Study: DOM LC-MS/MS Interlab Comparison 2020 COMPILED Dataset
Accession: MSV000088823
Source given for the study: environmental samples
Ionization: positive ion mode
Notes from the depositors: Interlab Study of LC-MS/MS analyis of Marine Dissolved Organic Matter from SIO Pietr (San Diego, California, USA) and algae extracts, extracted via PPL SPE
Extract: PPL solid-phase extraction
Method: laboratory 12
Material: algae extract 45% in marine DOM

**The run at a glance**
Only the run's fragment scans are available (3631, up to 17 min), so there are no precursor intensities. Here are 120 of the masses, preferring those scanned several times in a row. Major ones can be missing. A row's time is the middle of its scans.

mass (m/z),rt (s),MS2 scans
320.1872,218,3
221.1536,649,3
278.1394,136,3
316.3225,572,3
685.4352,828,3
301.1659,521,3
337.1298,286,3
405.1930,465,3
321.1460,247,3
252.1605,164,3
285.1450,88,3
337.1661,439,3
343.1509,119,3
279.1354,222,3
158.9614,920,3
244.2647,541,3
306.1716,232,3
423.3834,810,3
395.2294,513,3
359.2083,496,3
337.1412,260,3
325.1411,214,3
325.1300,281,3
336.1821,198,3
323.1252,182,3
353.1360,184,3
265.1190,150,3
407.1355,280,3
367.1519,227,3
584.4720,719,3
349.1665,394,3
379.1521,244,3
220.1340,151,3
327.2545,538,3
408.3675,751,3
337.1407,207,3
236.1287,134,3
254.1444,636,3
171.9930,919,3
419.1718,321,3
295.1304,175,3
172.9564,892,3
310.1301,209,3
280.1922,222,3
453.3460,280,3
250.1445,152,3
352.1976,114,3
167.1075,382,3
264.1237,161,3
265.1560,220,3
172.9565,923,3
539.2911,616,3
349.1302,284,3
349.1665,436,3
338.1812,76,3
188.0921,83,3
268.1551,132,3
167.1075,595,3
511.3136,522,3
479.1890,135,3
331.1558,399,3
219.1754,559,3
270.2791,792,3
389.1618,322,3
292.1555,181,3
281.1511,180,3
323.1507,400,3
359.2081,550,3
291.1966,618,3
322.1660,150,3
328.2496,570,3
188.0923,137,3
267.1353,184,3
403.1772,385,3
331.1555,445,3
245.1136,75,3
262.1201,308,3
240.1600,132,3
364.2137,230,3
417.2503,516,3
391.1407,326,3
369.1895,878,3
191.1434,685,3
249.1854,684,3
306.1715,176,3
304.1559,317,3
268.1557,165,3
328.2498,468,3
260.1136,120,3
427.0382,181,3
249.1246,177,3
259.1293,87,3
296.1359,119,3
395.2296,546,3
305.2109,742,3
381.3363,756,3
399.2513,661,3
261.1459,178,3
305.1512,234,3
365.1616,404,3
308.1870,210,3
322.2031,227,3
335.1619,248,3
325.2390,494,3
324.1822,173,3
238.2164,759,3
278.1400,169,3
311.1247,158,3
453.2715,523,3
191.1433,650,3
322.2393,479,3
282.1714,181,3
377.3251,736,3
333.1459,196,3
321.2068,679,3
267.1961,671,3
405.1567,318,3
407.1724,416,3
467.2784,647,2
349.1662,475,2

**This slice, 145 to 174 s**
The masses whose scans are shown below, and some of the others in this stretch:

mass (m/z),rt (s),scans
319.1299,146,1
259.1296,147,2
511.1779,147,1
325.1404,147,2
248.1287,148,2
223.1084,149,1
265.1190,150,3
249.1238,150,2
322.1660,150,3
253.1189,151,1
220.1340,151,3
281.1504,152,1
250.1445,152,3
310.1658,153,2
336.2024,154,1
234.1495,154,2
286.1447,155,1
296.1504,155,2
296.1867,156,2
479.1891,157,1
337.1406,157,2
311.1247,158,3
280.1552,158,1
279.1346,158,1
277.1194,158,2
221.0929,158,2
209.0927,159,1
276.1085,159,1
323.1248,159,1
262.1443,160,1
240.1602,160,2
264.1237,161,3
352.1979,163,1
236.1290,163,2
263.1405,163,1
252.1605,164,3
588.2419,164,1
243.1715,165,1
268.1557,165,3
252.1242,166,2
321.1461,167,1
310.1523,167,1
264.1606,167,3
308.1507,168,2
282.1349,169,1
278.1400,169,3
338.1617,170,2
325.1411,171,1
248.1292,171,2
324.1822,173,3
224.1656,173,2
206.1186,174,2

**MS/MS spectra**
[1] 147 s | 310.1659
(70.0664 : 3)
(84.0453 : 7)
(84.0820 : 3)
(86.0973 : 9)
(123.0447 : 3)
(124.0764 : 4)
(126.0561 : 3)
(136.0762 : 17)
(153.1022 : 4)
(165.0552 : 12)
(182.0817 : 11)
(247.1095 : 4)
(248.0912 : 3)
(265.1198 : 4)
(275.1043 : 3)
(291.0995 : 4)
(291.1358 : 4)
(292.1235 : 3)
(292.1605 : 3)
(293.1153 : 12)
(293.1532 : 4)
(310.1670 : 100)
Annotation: Assigned ions: 182.0817 C9H12NO3+, 165.0552 C9H9O3+, 136.0762 C8H10NO+. Best ion formula, uncertain: C16H24NO5+. (p = 0.88)

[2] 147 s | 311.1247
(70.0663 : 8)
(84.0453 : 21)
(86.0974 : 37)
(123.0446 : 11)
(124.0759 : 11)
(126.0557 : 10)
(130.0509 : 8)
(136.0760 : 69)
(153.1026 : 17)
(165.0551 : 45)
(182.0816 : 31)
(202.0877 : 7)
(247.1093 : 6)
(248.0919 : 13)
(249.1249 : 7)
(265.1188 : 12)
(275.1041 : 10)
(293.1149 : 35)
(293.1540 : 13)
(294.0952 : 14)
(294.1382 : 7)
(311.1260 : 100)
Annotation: Fragments: 165.0551 C9H9O3+, 136.0760 C8H10NO+, 86.0974 C5H12N+. Likely formula C14H18N2O6 ([M+H]+, ion C14H19N2O6+). (p = 0.95).
Ranked candidates for C14H18N2O6 [M+H]+: NC(=O)CCC(NC(Cc1ccc(O)cc1)C(=O)O)C(=O)O, p=0.21; Glutamyltyrosine, NC(CCC(=O)NC(Cc1ccc(O)cc1)C(=O)O)C(=O)O, p=0.15; not listed, p=0.64

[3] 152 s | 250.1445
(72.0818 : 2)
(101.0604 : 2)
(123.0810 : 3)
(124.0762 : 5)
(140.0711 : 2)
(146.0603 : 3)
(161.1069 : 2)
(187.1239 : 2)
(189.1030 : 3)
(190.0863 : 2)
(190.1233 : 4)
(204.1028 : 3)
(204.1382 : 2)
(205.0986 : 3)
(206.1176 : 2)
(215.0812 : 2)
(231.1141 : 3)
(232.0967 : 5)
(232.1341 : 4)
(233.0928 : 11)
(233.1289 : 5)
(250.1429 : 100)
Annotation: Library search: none. Formula: undetermined. Losses from the precursor: H2O to 232.1341, CH2O2 to 204.1382, C2H6O to 204.1028, C2H4O2 to 190.1233. Small ions: 72.0818 C4H10N+.

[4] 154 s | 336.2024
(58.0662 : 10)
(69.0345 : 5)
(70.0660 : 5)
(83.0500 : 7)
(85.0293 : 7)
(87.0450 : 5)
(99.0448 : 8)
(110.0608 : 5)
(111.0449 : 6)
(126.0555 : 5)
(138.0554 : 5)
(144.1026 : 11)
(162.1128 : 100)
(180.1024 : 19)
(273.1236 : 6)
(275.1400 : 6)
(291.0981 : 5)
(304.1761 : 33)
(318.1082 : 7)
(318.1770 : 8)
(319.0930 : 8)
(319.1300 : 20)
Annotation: Fragment formulas: 304.1761 C14H26NO6+, 180.1024 C10H14NO2+, 162.1128 C7H16NO3+. Likely formula C15H29NO7 ([M+H]+, ion C15H30NO7+). (p = 0.72)

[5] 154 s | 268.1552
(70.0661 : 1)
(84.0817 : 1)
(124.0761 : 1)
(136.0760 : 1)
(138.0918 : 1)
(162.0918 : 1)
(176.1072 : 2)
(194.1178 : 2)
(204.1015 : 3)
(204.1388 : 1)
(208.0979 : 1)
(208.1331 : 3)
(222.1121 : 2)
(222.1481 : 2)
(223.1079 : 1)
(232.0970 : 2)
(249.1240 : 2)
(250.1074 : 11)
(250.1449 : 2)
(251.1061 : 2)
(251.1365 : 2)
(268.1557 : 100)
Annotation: Best ion formula, uncertain: C14H22NO4+. A better scan would help confirm this.

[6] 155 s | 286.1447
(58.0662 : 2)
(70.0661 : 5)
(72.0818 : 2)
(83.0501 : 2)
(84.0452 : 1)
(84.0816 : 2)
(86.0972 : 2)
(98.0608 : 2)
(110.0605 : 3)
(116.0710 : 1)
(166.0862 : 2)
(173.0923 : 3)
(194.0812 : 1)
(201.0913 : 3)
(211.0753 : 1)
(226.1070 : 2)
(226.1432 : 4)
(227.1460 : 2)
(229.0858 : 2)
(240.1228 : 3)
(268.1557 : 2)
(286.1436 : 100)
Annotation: Likely formula C17H19NO3 ([M+H]+, ion C17H20NO3+). (p = 0.81).
Ranked candidates: Hydromorphinol, CN1CCC23c4c5ccc(O)c4OC2C(O)CCC3(O)C1C5 as [M+H-H2O]+, p=0.05; hydromorphone, CN1CCC23c4c5ccc(O)c4OC2C(=O)CCC3C1C5 as [M+H]+, p=0.05; not listed, p=0.90

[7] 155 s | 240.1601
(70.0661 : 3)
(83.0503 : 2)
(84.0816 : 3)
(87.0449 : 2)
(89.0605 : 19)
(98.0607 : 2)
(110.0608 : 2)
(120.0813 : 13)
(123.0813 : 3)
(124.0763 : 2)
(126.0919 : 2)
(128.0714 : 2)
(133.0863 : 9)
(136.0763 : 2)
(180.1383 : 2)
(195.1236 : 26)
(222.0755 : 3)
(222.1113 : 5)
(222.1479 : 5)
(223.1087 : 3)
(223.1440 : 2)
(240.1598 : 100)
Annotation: Likely formula C13H21NO3 ([M+H]+, ion C13H22NO3+). (p = 0.85)

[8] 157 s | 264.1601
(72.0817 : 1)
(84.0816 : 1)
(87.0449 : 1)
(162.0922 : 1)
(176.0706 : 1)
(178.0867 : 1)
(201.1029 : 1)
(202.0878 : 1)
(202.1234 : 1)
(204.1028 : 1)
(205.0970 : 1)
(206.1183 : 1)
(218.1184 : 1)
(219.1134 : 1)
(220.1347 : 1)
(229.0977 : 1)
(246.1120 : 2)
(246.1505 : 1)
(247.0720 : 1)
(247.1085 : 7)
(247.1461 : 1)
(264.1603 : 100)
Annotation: Composition C15H22NO3+; not identified further. A better scan would help confirm this.

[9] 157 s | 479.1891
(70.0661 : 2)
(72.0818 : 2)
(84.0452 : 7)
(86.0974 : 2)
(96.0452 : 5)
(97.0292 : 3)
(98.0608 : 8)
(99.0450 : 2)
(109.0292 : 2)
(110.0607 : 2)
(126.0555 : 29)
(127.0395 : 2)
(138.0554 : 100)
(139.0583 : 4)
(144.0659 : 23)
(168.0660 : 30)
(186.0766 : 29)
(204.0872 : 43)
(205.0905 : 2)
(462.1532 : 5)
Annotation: [M+H-H2O]+ of C19H32N2O13; probably (NAG)(NAM)-None, CC(=O)NC1C(OC2C(CO)OC(O)C(NC(C)=O)C2OC(C)C(=O)O)OC(CO)C(O)C1O or a near isomer. (p = 0.81).
Ranked candidates: (NAG)(NAM)-None, CC(=O)NC1C(OC2C(CO)OC(O)C(NC(C)=O)C2OC(C)C(=O)O)OC(CO)C(O)C1O as [M+H-H2O]+, p=0.48; (NAG)(anNAM)-None, CC(=O)NC1C(OC2C3COC(O3)C(NC(C)=O)C2OC(C)C(=O)O)OC(CO)C(O)C1O as [M+H]+, p=0.07; beta-MurNAc-(1->4)-GlcpNAc, CC(=O)NC1C(O)OC(CO)C(OC2OC(CO)C(O)C(OC(C)C(=O)O)C2NC(C)=O)C1O as [M+H-H2O]+, p=0.07; CC(=O)NC1C(OC(=O)C(C)OC2C(O)C(CO)OC(O)C2NC(C)=O)OC(CO)C(O)C1O as [M+H-H2O]+, p=0.03; not listed, p=0.35

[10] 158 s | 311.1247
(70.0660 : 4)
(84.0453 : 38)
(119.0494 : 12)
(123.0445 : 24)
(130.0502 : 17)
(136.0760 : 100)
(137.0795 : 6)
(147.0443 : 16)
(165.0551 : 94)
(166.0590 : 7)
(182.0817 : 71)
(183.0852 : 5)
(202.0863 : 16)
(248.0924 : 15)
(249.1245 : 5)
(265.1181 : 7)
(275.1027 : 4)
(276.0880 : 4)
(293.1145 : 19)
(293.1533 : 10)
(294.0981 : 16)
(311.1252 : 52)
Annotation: Neutral losses: C5H7NO3 (pyroglutamic acid) to 182.0817. Diagnostic: 136.0760 tyrosine immonium. Neutral formula C14H18N2O6 ([M+H]+); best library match Glutamyltyrosine, SMILES NC(CCC(=O)NC(Cc1ccc(O)cc1)C(=O)O)C(=O)O.

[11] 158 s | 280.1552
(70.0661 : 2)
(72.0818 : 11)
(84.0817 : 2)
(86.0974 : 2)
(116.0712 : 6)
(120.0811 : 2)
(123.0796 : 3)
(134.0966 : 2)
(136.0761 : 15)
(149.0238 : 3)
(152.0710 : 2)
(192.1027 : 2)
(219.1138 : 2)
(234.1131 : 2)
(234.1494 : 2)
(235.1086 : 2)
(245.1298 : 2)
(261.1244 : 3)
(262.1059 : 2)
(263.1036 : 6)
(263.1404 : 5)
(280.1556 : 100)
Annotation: Composition C15H22NO4+; not identified further. (p = 1.00)

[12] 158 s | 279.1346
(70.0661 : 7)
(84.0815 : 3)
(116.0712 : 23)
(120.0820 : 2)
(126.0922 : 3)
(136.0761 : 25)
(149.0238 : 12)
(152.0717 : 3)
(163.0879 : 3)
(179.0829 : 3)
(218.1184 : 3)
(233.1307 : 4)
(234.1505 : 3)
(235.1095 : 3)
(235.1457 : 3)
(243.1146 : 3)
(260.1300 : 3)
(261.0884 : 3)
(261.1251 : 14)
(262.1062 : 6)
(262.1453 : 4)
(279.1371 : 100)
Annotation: Peaks explained: 261.1251 C14H17N2O3+, 233.1307 C13H17N2O2+, 149.0238 C8H5O3+, 136.0761 C8H10NO+, 116.0712 C5H10NO2+, 70.0661 C4H8N+. Composition C14H19N2O4+; not identified further. (p = 0.99)

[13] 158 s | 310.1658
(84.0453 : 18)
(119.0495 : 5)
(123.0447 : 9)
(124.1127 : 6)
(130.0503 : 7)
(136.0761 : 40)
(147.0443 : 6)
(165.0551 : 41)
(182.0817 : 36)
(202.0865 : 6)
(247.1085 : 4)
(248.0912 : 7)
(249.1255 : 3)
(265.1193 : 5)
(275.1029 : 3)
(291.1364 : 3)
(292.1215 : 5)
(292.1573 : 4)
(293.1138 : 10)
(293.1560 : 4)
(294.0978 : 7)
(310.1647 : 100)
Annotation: Best ion formula, uncertain: C16H24NO5+. (p = 0.88)

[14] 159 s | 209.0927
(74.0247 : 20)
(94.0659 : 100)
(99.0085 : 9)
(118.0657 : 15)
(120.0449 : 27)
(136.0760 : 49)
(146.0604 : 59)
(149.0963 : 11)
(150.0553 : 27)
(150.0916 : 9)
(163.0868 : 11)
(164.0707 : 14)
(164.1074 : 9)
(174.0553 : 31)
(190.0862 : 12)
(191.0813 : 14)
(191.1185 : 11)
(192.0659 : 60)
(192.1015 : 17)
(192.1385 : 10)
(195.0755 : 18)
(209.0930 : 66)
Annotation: Tentative: Kynurenine (C10H12N2O3, [M+H]+), Nc1ccccc1C(=O)CC(N)C(=O)O, or a close isomer.

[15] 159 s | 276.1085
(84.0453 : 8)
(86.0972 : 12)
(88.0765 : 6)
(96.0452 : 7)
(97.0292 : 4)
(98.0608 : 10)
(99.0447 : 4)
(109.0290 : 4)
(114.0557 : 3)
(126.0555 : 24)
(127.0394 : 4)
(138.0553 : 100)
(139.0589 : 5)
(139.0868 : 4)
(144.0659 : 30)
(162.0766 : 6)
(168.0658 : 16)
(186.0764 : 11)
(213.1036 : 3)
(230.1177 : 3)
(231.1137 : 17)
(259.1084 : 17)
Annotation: Likely N-Acetylmuramic Acid, CC(=O)NC1C(O)OC(CO)C(O)C1OC(C)C(=O)O (C11H19NO8, [M+H-H2O]+). (p = 0.74).
Ranked candidates: N-Acetylmuramic Acid, CC(=O)NC1C(O)OC(CO)C(O)C1OC(C)C(=O)O as [M+H-H2O]+, p=0.74; CC(O)=NC1C2OCC(O2)C(O)C1OC(C)C(=O)O as [M+H]+, p=0.13; not listed, p=0.13

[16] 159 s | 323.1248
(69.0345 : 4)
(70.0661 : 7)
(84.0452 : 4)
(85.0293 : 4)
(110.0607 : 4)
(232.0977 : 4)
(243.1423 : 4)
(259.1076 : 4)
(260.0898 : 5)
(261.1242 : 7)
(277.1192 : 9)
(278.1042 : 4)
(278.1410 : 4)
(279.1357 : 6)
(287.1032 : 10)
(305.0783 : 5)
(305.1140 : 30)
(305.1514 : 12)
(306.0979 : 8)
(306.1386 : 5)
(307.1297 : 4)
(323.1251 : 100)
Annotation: Fragments: 305.1140 C15H17N2O5+, 287.1032 C15H15N2O4+. Composition C15H19N2O6+; not identified further. (p = 0.99)

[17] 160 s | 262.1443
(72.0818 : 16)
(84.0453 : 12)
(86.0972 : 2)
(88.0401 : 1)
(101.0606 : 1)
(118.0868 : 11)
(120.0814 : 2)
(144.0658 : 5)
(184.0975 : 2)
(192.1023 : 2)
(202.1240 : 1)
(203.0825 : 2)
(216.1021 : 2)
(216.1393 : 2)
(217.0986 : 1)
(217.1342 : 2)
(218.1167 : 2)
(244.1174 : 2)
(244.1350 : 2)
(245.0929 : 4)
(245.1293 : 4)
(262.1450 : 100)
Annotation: Appears at about the same time as scan 7, and together they fit one molecule, C13H21NO3, as [M+H]+ there and [M+Na]+ here. Without that clue: Fragment formulas: 118.0868 C5H12NO2+, 84.0453 C4H6NO+, 72.0818 C4H10N+. Composition C15H20NO3+; not identified further. (p = 0.99)

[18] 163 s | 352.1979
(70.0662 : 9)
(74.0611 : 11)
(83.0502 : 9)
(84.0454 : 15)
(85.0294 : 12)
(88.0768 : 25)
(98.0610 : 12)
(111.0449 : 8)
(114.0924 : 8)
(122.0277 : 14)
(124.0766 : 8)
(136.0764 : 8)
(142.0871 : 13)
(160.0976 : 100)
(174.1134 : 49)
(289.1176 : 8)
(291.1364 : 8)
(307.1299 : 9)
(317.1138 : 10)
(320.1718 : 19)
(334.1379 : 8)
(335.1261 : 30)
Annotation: Likely formula C15H29NO8 ([M+H]+, ion C15H30NO8+). (p = 0.90)

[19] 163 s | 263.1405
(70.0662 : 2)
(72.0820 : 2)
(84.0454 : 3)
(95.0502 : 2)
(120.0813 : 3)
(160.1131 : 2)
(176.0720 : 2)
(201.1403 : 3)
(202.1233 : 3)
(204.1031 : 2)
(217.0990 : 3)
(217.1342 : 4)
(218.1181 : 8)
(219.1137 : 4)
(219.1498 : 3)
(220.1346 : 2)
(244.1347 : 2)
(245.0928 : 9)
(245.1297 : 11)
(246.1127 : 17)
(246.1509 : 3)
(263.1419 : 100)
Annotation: Composition C14H19N2O3+; not identified further. (p = 0.99)

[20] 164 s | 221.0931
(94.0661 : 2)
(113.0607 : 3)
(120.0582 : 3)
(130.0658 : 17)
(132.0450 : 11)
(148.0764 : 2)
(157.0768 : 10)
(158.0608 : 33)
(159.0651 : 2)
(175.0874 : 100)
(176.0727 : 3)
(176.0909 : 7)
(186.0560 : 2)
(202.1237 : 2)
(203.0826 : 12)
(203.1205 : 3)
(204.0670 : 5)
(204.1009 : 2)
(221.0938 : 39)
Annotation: Composition C11H13N2O3+; not identified further. (p = 1.00)

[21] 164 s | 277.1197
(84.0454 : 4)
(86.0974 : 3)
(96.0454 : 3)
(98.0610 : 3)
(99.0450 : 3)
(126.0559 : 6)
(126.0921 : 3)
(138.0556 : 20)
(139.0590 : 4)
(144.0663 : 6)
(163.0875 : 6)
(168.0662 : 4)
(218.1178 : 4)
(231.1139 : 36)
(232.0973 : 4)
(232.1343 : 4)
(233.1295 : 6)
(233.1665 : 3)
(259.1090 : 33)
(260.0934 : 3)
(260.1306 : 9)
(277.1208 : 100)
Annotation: Assigned product ions: 259.1090 C14H15N2O3+, 231.1139 C13H15N2O2+, 163.0875 C9H11N2O+, 138.0556 C7H8NO2+. Composition C14H17N2O4+; not identified further. (p = 1.00)

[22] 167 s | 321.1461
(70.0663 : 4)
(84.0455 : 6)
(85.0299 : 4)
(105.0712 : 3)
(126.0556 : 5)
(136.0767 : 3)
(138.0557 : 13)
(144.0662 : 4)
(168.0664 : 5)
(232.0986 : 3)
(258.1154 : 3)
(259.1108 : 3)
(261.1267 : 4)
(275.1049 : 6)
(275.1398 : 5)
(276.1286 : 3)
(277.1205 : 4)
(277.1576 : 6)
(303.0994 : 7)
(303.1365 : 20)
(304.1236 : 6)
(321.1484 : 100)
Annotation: Assigned product ions: 303.1365 C16H19N2O4+, 138.0557 C7H8NO2+. Composition C16H21N2O5+; not identified further. (p = 0.97)

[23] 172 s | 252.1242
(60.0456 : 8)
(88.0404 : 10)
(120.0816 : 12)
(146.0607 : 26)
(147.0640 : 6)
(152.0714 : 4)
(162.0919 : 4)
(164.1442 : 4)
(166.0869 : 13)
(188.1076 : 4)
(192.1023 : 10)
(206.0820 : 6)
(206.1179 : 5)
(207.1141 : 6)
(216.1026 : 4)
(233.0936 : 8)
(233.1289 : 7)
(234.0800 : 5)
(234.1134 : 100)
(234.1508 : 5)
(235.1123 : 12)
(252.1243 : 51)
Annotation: Assigned product ions: 234.1134 C13H16NO3+, 146.0607 C9H8NO+. Composition C13H18NO4+; not identified further. (p = 1.00)

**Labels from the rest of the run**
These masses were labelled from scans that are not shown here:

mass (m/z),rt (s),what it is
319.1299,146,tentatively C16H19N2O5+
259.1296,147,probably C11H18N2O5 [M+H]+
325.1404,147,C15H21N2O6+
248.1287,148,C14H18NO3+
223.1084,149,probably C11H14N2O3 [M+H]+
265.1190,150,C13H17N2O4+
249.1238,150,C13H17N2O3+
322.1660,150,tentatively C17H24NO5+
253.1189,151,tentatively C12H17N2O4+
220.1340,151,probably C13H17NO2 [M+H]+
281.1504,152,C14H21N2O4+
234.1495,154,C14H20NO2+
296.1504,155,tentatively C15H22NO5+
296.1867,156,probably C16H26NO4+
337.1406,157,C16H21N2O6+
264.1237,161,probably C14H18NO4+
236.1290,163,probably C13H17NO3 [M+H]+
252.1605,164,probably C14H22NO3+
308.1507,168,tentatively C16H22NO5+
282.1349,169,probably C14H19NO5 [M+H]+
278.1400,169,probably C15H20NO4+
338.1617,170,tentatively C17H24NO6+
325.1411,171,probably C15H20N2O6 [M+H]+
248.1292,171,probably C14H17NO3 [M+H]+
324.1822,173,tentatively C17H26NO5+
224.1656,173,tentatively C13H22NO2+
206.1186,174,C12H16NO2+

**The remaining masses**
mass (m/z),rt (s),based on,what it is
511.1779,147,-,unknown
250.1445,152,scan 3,unknown
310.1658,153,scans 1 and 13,tentatively C16H24NO5+
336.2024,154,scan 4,probably C15H29NO7 [M+H]+
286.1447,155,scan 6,probably C17H19NO3 [M+H]+
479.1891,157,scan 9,"likely (NAG)(NAM)-None or an isomer, C19H32N2O13 [M+H-H2O]+"
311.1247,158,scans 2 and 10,"putatively Glutamyltyrosine, C14H18N2O6 [M+H]+"
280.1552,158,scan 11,C15H22NO4+
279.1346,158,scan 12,C14H19N2O4+
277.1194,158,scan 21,C14H17N2O4+
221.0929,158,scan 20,C11H13N2O3+
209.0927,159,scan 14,"tentatively Kynurenine or an isomer, C10H12N2O3 [M+H]+"
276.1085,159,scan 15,"likely N-Acetylmuramic Acid, C11H19NO8 [M+H-H2O]+"
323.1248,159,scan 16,C15H19N2O6+
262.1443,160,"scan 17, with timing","C15H20NO3+, though it may just be [M+Na]+ of the molecule that gives 240.1602 (C13H21NO3)"
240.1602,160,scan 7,probably C13H21NO3 [M+H]+
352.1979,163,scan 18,probably C15H29NO8 [M+H]+
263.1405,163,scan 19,C14H19N2O3+
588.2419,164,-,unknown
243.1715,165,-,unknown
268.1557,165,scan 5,tentatively C14H22NO4+
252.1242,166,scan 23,C13H18NO4+
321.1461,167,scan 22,C16H21N2O5+
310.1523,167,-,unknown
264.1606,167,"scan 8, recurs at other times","probably C15H22NO3+ (perhaps background, or a peak's tail)"